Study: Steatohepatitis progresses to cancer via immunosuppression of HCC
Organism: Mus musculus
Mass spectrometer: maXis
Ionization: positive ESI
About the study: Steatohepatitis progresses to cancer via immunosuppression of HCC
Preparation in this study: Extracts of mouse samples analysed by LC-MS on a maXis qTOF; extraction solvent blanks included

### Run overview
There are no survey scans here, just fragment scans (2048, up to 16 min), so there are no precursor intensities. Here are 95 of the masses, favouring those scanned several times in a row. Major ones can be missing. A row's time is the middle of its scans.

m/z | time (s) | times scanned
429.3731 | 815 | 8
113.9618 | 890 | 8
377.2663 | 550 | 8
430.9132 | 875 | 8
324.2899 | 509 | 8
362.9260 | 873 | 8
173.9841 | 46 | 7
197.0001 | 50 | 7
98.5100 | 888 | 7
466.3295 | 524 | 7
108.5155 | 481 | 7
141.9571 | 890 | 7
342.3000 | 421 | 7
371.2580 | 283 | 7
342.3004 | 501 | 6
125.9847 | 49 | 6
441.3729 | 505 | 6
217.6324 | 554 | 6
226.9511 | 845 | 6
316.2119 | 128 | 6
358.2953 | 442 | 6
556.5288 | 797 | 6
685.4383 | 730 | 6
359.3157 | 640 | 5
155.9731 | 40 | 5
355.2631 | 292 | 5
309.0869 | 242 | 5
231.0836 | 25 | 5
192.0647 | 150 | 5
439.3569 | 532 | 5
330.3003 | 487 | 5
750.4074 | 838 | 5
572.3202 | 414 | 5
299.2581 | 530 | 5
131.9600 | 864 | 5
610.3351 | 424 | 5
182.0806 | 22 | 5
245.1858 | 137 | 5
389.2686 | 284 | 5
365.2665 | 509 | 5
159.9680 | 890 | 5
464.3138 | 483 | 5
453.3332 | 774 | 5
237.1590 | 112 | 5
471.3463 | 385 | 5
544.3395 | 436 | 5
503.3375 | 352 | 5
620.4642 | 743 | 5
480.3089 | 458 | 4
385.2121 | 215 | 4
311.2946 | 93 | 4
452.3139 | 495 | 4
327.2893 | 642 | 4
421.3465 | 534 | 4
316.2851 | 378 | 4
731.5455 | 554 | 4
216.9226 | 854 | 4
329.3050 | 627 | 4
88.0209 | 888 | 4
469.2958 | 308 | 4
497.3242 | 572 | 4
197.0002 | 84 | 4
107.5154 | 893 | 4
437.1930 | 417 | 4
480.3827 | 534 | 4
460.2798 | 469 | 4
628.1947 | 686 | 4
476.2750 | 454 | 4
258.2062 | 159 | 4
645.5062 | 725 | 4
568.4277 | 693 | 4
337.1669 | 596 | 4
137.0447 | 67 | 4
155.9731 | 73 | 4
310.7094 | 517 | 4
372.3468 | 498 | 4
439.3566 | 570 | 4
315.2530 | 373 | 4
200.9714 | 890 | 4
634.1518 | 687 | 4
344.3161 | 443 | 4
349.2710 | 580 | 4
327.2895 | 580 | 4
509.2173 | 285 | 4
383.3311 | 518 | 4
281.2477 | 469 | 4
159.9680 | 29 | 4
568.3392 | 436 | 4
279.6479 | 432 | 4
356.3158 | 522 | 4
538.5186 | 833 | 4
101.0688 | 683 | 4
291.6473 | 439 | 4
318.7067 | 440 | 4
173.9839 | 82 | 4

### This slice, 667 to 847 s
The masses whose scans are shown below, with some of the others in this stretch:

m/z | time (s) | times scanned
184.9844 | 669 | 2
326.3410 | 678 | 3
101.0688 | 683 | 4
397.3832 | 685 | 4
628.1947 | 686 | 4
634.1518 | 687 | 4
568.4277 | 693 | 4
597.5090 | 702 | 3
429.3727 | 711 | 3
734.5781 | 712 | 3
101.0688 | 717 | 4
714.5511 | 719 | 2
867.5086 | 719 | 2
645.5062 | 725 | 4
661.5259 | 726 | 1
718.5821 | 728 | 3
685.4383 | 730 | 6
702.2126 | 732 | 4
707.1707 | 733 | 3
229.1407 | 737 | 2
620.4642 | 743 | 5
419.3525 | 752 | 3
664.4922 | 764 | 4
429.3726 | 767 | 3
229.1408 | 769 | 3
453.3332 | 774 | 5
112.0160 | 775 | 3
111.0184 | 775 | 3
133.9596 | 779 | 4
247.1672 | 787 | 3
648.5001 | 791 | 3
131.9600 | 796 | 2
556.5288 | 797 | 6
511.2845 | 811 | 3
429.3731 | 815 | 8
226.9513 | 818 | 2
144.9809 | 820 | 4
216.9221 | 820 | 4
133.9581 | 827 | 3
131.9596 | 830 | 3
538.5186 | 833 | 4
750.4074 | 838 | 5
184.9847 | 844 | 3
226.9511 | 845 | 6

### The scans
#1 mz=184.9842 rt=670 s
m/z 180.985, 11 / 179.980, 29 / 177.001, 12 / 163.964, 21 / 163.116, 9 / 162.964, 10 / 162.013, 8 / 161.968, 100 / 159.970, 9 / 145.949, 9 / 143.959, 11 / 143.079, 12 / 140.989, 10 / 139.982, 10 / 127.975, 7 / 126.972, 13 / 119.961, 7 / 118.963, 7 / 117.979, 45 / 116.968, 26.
Likely inorganic or metal-containing ion. Estimated probability 0.80.

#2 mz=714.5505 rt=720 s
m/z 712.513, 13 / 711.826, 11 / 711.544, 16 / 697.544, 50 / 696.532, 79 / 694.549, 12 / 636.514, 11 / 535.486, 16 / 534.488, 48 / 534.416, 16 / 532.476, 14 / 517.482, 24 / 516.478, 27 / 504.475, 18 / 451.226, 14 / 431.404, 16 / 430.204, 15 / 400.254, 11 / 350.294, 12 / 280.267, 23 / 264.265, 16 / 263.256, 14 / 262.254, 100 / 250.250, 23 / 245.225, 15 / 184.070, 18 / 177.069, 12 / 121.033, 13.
Probably HexCer 34:2;O3, C40H75NO9, as [M+H]+. Estimated probability 0.75.
Fragment ions:
m/z 177.069 C14H9+
m/z 245.225 C18H29+
m/z 262.254 C18H32N+
m/z 400.254 C17H38NO9+
m/z 504.475 C33H62NO2+
m/z 516.478 C34H62NO2+
m/z 532.476 C34H62NO3+
m/z 534.488 C34H64NO3+
m/z 535.486 C38H63O+
m/z 636.514 C38H70NO6+ (C2H6O3 lost)

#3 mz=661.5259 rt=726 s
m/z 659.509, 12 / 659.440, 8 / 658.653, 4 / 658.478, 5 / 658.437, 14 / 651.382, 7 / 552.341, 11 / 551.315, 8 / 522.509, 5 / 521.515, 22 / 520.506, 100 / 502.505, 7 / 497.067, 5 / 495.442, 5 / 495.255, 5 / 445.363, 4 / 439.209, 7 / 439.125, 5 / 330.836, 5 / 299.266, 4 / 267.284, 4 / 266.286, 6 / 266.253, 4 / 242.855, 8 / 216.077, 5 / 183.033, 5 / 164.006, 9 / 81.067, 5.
Likely formula C36H73N2O6P ([M+H]+, ion C36H74N2O6P+). Estimated probability 0.75. Class: Organic phosphoric acids and derivatives.
Fragment ions:
m/z 216.077 C9H15NO3P+
m/z 266.286 C18H36N+
m/z 299.266 C17H35N2O2+
m/z 520.506 C34H66NO2+

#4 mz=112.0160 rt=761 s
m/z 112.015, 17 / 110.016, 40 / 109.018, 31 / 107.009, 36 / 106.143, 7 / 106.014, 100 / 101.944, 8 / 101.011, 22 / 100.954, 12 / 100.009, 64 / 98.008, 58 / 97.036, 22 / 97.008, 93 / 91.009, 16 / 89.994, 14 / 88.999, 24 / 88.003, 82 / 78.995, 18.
Tentative composition CH7NO3P+. A better scan would help confirm this. Some main peaks are unassigned, so the spectrum may be mixed.

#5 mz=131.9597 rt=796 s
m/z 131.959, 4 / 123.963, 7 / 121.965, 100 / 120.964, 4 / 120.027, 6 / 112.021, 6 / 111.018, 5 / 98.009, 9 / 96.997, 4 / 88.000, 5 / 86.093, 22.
Likely inorganic or metal-containing ion. A better scan would help confirm this. Estimated probability 0.76.

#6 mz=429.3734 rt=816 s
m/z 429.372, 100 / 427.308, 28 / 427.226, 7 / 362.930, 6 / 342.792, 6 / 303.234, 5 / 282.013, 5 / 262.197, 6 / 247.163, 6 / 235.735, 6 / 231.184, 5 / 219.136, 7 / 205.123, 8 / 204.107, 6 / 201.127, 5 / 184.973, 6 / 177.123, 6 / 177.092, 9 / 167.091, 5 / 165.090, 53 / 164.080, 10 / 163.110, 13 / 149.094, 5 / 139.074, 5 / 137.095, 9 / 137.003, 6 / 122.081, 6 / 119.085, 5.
Ion formula C29H49O2+; adduct and structure open.

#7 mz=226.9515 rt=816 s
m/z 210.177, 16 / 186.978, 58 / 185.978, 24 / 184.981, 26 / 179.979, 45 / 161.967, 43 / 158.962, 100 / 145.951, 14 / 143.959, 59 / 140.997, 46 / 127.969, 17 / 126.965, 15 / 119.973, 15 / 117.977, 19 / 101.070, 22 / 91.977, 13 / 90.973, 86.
Likely salt cluster ion. A better scan would help confirm this. Estimated probability 0.78.

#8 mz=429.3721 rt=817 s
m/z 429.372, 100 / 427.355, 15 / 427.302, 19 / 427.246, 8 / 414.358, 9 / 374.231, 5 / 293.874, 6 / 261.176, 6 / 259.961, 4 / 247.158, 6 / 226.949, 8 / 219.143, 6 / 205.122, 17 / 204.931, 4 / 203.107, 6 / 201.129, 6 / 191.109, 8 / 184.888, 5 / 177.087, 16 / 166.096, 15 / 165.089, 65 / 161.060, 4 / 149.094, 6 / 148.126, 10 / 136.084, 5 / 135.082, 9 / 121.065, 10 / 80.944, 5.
Ion formula C29H49O2+; adduct and structure open.

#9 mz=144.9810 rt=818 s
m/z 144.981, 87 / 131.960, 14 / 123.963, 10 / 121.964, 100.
Ion formula C2H7ClO3P+; adduct and structure open. A better scan would help confirm this. Some main peaks are unassigned, so the spectrum may be mixed.

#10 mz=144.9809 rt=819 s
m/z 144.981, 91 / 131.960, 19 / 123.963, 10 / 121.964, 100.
Ion formula C2H7ClO3P+; adduct and structure open. A better scan would help confirm this. Some main peaks are unassigned, so the spectrum may be mixed.

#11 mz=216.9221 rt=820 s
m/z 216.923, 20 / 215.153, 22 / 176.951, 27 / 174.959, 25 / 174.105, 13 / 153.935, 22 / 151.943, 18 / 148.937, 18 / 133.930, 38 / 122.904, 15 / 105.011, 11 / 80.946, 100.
Likely inorganic or metal-containing ion. A better scan would help confirm this. Estimated probability 0.78.

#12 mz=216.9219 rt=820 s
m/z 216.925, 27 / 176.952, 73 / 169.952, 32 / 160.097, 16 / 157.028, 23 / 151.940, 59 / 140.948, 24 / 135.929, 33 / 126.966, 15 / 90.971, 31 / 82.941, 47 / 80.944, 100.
Likely inorganic or metal-containing ion. A better scan would help confirm this. Estimated probability 0.77.

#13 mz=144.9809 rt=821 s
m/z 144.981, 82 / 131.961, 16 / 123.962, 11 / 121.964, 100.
Tentative composition C2H7ClO3P+. A better scan would help confirm this. Some main peaks are unassigned, so the spectrum may be mixed.

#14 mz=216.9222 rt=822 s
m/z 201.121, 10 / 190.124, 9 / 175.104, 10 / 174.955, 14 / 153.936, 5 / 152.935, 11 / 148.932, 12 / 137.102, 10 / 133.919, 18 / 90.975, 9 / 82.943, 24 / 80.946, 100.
Reads as salt cluster ion (C2O2ClF3Na3+). Estimated probability 0.97.

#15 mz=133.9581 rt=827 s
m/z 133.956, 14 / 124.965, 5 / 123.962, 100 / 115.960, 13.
Likely inorganic or metal-containing ion. A better scan would help confirm this. Estimated probability 0.78.

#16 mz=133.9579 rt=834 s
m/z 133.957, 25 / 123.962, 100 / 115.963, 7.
Likely inorganic or metal-containing ion. A better scan would help confirm this. Estimated probability 0.72.

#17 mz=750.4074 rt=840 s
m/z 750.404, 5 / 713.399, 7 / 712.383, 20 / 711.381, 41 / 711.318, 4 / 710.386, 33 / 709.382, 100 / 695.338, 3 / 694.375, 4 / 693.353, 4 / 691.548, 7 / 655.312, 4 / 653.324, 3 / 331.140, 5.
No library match. Tentative formulas, best first: C39H60NO13+ 0.13.

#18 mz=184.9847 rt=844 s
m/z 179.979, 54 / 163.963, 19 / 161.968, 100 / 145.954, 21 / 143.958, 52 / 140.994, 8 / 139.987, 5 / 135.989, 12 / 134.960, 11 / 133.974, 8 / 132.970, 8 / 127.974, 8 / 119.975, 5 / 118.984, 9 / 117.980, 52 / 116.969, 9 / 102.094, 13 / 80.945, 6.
Likely inorganic or metal-containing ion. Estimated probability 0.80.

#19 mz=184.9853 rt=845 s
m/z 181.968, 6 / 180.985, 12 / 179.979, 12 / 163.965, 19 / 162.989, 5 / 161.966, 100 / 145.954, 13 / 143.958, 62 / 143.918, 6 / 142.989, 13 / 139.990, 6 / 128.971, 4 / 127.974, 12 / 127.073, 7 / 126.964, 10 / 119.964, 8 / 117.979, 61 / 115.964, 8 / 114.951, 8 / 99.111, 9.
Likely inorganic or metal-containing ion. Estimated probability 0.80.

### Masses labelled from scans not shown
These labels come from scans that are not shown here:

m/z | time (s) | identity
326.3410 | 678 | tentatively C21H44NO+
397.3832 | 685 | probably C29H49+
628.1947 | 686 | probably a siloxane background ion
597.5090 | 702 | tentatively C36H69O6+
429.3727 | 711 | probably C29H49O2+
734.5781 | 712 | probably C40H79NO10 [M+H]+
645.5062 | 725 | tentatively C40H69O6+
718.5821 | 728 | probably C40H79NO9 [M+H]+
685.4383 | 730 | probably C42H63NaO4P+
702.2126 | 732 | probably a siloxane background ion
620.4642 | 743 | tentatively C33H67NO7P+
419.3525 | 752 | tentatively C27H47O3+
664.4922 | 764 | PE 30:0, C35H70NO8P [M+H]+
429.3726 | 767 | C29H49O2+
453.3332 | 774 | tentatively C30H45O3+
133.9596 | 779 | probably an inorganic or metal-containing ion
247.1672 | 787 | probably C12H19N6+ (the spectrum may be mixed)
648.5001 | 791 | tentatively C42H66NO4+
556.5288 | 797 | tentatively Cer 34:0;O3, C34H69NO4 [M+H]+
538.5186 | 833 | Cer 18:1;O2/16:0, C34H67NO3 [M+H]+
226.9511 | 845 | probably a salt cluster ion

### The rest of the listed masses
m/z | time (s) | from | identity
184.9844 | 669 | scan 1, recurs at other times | probably an inorganic or metal-containing ion (perhaps background, or a peak's tail)
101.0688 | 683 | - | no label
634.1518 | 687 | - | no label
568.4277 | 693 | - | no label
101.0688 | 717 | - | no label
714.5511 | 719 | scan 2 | likely HexCer 34:2;O3, C40H75NO9 [M+H]+
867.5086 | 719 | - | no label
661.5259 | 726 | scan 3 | probably C36H73N2O6P [M+H]+
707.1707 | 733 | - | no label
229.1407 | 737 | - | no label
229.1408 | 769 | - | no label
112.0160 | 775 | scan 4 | tentatively CH7NO3P+ (the spectrum may be mixed)
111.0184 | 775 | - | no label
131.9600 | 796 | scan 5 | probably an inorganic or metal-containing ion
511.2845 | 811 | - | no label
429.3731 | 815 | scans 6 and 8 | probably C29H49O2+
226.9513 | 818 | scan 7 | probably a salt cluster ion
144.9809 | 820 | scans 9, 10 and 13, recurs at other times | probably C2H7ClO3P+ (the spectrum may be mixed) (perhaps background, or a peak's tail)
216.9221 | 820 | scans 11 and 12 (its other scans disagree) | probably an inorganic or metal-containing ion
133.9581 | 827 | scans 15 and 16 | probably an inorganic or metal-containing ion
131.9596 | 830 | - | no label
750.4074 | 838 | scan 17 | no label
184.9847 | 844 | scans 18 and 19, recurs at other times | probably an inorganic or metal-containing ion (perhaps background, or a peak's tail)